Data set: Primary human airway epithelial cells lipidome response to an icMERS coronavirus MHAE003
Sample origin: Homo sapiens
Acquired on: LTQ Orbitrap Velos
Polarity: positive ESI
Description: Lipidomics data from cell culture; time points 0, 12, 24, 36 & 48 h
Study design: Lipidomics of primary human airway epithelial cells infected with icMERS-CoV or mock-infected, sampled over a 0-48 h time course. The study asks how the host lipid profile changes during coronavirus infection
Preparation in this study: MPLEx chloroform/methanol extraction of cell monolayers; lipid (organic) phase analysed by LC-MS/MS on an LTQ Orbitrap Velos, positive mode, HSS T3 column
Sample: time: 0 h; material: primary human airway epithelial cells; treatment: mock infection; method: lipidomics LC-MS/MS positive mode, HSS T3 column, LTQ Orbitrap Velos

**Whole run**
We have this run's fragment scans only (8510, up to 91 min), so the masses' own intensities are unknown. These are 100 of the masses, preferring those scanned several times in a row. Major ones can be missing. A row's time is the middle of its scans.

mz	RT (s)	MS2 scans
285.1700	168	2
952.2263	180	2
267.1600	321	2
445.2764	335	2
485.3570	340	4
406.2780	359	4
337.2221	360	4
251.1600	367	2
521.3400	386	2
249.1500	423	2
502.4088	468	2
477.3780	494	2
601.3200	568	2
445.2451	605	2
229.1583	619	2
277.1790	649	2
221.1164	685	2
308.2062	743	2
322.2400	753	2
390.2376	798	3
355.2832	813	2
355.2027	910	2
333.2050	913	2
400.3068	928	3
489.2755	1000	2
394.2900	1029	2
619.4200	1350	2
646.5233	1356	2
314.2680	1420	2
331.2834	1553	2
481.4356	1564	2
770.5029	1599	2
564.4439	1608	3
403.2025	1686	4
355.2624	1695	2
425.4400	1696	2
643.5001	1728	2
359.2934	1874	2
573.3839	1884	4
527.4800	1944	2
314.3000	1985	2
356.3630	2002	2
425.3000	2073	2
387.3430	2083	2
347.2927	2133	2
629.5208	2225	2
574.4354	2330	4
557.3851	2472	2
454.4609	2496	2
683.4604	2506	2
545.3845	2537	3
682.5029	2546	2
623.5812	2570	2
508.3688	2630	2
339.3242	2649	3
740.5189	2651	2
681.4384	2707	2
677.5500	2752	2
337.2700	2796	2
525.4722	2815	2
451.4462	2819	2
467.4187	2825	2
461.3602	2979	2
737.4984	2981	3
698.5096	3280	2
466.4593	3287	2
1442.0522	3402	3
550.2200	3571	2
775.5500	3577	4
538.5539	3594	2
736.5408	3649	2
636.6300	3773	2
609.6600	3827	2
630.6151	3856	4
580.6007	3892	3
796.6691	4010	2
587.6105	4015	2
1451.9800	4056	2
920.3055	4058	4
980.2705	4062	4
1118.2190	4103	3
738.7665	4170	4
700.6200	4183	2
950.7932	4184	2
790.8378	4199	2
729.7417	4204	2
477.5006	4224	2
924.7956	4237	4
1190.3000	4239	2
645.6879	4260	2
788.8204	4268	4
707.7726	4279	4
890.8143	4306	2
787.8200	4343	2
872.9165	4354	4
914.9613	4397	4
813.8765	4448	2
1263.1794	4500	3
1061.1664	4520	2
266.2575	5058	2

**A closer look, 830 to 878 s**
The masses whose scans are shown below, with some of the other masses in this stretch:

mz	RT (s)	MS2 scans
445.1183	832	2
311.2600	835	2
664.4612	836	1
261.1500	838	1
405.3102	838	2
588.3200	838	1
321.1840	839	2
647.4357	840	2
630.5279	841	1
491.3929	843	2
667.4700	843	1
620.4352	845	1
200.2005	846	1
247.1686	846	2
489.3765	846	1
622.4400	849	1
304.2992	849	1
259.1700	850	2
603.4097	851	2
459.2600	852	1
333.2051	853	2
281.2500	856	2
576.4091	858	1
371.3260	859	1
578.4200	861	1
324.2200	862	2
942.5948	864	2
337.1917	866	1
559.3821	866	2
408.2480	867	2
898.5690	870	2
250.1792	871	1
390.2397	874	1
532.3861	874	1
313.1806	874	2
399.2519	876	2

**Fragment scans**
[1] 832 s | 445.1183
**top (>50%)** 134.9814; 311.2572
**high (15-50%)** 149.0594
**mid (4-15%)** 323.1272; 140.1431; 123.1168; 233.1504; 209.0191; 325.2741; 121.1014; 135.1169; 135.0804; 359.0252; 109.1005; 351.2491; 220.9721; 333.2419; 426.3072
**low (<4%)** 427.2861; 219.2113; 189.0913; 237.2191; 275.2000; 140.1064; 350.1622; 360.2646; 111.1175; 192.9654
By mass alone: 140.1431 C9H18N+, 135.1169 C10H15+, 123.1168 C9H15+, 121.1014 C9H13+.

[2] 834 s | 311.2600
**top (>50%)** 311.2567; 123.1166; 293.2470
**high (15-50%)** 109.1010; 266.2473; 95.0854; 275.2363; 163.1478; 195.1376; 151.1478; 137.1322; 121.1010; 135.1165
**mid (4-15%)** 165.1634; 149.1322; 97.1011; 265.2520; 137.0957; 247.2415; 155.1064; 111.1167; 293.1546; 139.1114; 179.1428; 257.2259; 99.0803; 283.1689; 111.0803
Tentative composition C19H35O3+.
Assigned peaks: m/z 95.0854 C7H11+; m/z 97.1011 C7H13+; m/z 99.0803 C6H11O+; m/z 109.1010 C8H13+; m/z 111.0803 C7H11O+; m/z 111.1167 C8H15+; m/z 121.1010 C9H13+; m/z 123.1166 C9H15+; m/z 135.1165 C10H15+; m/z 137.0957 C9H13O+; m/z 137.1322 C10H17+; m/z 139.1114 C9H15O+; m/z 149.1322 C11H17+; m/z 151.1478 C11H19+; m/z 155.1064 C9H15O2+; m/z 163.1478 C12H19+; m/z 165.1634 C12H21+; m/z 179.1428 C12H19O+; m/z 195.1376 C12H19O2+; m/z 247.2415 C18H31+; m/z 257.2259 C19H29+; m/z 265.2520 C18H33O+; m/z 275.2363 C19H31O+; m/z 293.2470 C19H33O2+; m/z 311.2567 precursor

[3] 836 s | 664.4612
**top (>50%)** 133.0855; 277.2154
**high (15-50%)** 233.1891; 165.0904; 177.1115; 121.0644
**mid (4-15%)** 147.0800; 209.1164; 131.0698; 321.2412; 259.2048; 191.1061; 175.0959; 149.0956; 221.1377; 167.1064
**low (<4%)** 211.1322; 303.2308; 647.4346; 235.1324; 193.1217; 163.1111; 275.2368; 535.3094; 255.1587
Ion C34H66NO11+, likely [M+NH4]+ of C34H62O11; structure open.
Structure candidates for C34H62O11 [M+NH4]+, most likely first: Oxtoxynol-10, CC(C)(C)CC(C)(C)c1ccc(OCCOCCOCCOCCOCCOCCOCCOCCOCCOCCO)cc1 0.47; CCCCCCCCc1ccc(OCCOCCOCCOCCOCCOCCOCCOCCOCCOCCO)cc1 0.09; CCCCCC(C)(C)c1ccc(OCCOCCOCCOCCOCCOCCOCCOCCOCCOCCO)cc1 0.03; not listed 0.41
Assigned peaks: m/z 121.0644 C8H9O+; m/z 131.0698 C6H11O3+; m/z 133.0855 C6H13O3+; m/z 147.0800 C10H11O+; m/z 149.0956 C10H13O+; m/z 165.0904 C10H13O2+; m/z 167.1064 C10H15O2+; m/z 175.0959 C8H15O4+; m/z 177.1115 C8H17O4+; m/z 191.1061 C12H15O2+; m/z 209.1164 C12H17O3+; m/z 221.1377 C10H21O5+; m/z 233.1891 C16H25O+; m/z 259.2048 C18H27O+; m/z 277.2154 C18H29O2+; m/z 321.2412 C20H33O3+

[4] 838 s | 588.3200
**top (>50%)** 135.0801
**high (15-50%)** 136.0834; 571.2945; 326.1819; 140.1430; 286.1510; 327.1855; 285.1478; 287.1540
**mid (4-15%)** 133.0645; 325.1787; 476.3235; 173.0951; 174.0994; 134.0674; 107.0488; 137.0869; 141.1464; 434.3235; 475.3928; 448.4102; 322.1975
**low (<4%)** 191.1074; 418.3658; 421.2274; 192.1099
Neutral losses: NH3 to 571.2945. By mass alone: 140.1430 C9H18N+.

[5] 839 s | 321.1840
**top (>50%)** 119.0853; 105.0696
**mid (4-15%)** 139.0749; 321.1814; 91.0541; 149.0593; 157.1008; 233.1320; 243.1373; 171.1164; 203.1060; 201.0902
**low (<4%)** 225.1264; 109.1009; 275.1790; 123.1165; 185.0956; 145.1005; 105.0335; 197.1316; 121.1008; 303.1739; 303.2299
The ion is C22H25O2+.
Assigned peaks: m/z 91.0541 C7H7+; m/z 105.0696 C8H9+; m/z 119.0853 C9H11+; m/z 139.0749 C8H11O2+; m/z 149.0593 C9H9O2+; m/z 157.1008 C12H13+; m/z 171.1164 C13H15+; m/z 201.0902 C13H13O2+; m/z 203.1060 C13H15O2+; m/z 233.1320 C18H17+; m/z 243.1373 C16H19O2+; m/z 321.1814 precursor

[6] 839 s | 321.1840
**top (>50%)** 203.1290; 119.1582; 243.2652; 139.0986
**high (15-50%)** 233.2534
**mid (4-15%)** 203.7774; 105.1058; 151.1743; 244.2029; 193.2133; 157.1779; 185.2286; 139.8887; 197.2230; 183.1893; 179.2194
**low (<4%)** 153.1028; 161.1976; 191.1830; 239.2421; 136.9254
The ion is C22H25O2+. This scan alone may not settle the call. Some main peaks are unassigned, so the spectrum may be mixed.

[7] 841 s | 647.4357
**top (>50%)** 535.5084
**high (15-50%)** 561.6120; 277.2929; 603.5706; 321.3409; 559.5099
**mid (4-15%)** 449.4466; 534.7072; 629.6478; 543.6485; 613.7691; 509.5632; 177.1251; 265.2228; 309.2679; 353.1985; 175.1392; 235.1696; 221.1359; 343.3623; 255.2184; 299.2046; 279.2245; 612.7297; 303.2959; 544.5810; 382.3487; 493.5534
Elutes with scan 3, and the two masses fit one molecule, C34H62O11, as [M+NH4]+ there and [M+H]+ here. That would make the ion C34H63O11+.

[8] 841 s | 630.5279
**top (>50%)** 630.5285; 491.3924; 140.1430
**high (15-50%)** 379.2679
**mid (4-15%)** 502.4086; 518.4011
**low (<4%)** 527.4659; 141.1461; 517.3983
Ranked ion formulas (unconfirmed): C36H72NO7+, score 0.77. Assuming C36H72NO7+: peaks explained: 518.4011 C28H56NO7+, 502.4086 C28H56NO6+, 491.3924 C27H55O7+, 379.2679 C19H39O7+.

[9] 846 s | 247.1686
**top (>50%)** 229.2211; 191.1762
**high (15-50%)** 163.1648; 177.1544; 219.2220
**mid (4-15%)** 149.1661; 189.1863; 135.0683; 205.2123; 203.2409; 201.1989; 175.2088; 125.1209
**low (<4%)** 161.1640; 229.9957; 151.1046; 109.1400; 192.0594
The ion is C16H23O2+. This scan alone may not settle the call. Some main peaks are unassigned, so the spectrum may be mixed.

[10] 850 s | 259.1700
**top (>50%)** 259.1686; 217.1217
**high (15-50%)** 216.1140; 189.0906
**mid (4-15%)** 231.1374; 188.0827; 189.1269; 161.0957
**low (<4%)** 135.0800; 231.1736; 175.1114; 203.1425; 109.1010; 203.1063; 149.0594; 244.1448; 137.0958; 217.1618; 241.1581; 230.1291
Ion C17H23O2+, likely [M+H]+ of C17H22O2; structure open.
Assigned peaks: m/z 161.0957 C11H13O+; m/z 189.0906 C12H13O2+; m/z 189.1269 C13H17O+; m/z 216.1140 C14H16O2+•; m/z 217.1217 C14H17O2+; m/z 231.1374 C15H19O2+; m/z 259.1686 precursor

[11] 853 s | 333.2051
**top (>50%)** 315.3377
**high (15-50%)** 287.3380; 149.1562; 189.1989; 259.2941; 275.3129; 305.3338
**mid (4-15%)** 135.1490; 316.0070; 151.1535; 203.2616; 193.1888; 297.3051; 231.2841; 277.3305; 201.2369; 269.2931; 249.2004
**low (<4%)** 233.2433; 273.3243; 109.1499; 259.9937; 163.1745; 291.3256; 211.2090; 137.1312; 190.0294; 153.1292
The ion is C20H29O4+. This scan alone may not settle the call. Some main peaks are unassigned, so the spectrum may be mixed.

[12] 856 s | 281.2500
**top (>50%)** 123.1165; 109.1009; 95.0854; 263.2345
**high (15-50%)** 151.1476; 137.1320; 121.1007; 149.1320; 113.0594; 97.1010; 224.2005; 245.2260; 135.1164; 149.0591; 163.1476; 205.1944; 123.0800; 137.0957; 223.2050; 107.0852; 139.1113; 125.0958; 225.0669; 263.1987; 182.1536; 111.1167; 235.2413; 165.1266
Not annotated.

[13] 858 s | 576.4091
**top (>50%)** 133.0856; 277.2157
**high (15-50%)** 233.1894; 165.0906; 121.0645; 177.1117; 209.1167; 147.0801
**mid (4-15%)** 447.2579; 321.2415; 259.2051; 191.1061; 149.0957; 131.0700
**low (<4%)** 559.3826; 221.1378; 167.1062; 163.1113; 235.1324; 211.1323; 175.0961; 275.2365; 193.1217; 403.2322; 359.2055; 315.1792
Tentatively Anapoe-X-114, CC(C)(C)CC(C)(C)c1ccc(OCCOCCOCCOCCOCCOCCOCCOCCO)cc1 (C30H54O9, [M+NH4]+).
Structure candidates for C30H54O9 [M+NH4]+, most likely first: Anapoe-X-114, CC(C)(C)CC(C)(C)c1ccc(OCCOCCOCCOCCOCCOCCOCCOCCO)cc1 0.61; not listed 0.39
Assigned peaks: m/z 121.0645 C8H9O+; m/z 131.0700 C6H11O3+; m/z 133.0856 C6H13O3+; m/z 147.0801 C10H11O+; m/z 149.0957 C10H13O+; m/z 165.0906 C10H13O2+; m/z 177.1117 C8H17O4+; m/z 191.1061 C12H15O2+; m/z 209.1167 C12H17O3+; m/z 233.1894 C16H25O+; m/z 259.2051 C18H27O+; m/z 277.2157 C18H29O2+; m/z 447.2579 C22H39O9+

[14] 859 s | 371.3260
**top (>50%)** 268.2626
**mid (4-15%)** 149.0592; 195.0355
Tentative composition C21H43N2O3+.
Assigned peaks: m/z 149.0592 C9H9O2+; m/z 268.2626 C17H34NO+

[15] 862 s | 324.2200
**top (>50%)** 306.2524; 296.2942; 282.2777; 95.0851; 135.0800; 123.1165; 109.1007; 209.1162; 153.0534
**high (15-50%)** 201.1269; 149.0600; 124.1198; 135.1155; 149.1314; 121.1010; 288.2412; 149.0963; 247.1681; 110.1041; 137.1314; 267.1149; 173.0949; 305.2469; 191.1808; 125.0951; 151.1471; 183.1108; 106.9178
By mass alone: 123.1165 C9H15+, 121.1010 C9H13+, 109.1007 C8H13+, 95.0851 C7H11+.

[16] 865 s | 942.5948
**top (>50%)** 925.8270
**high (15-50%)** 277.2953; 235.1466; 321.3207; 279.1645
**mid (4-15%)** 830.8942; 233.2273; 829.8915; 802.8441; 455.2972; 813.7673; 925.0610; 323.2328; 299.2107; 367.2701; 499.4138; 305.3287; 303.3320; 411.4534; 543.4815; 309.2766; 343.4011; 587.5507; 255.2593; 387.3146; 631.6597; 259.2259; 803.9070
The ion is C46H88NO18+. This scan alone may not settle the call. Some main peaks are unassigned, so the spectrum may be mixed.

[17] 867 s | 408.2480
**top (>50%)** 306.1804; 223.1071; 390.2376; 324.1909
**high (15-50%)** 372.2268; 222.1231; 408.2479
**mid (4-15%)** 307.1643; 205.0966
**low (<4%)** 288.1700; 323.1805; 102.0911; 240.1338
Tentative composition C21H34N3O5+.
Assigned peaks: m/z 205.0966 C11H13N2O2+; m/z 222.1231 C11H16N3O2+; m/z 223.1071 C11H15N2O3+; m/z 306.1804 C16H24N3O3+; m/z 307.1643 C16H23N2O4+; m/z 324.1909 C16H26N3O4+; m/z 372.2268 C21H30N3O3+; m/z 390.2376 C21H32N3O4+; m/z 408.2479 precursor

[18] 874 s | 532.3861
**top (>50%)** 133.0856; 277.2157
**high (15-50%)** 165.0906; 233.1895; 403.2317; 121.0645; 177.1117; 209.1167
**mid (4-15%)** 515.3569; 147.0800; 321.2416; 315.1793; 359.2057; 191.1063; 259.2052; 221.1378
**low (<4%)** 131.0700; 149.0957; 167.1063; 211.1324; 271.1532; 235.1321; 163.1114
Ranked ion formulas (unconfirmed): C28H54NO8+, score 0.11.

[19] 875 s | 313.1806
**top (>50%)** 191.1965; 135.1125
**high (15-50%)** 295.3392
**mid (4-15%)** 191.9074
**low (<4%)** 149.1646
The ion is C20H25O3+. This scan alone may not settle the call. Some main peaks are unassigned, so the spectrum may be mixed.

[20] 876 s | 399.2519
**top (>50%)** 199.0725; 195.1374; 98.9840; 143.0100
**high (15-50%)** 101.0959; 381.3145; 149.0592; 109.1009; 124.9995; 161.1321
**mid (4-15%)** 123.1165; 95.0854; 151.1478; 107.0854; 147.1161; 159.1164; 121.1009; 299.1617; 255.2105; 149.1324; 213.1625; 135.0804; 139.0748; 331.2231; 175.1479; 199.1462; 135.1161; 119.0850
Tentative composition C25H35O4+.

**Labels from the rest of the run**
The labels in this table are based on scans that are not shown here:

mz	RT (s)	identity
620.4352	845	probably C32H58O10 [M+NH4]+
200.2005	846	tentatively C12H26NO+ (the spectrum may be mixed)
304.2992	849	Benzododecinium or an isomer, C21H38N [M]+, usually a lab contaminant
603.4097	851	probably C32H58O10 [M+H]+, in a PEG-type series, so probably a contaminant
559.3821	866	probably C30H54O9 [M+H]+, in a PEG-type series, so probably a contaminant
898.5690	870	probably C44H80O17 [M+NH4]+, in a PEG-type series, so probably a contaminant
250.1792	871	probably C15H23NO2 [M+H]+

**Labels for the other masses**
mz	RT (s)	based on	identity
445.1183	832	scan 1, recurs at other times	unknown (perhaps background, or a peak's tail)
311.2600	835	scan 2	tentatively C19H35O3+
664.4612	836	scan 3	probably C34H62O11 [M+NH4]+
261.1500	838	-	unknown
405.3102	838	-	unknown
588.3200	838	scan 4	unknown
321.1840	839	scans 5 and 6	C22H25O2+
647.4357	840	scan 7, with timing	probably [M+H]+ of the molecule that gives 664.4612 (C34H62O11)
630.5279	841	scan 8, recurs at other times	unknown (perhaps background, or a peak's tail)
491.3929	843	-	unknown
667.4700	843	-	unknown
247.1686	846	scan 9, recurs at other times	probably C16H23O2+ (the spectrum may be mixed) (perhaps background, or a peak's tail)
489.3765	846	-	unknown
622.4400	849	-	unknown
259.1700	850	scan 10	probably C17H22O2 [M+H]+
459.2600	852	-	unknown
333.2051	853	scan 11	probably C20H29O4+ (the spectrum may be mixed)
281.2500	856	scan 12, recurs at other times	unknown (perhaps background, or a peak's tail)
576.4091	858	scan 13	tentatively Anapoe-X-114, C30H54O9 [M+NH4]+, usually a lab contaminant
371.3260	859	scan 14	tentatively C21H43N2O3+
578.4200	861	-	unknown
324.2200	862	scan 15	unknown
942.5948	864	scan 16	probably C46H88NO18+ (the spectrum may be mixed), in a PEG-type series, so probably a contaminant
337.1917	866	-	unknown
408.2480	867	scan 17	tentatively C21H34N3O5+
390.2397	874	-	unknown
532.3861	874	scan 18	unknown
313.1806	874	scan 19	probably C20H25O3+ (the spectrum may be mixed)
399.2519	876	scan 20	tentatively C25H35O4+

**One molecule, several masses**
- At 836 s, 2 masses probably come from one molecule, C34H62O11: 664.4612 [M+NH4]+ and 647.4357 [M+H]+.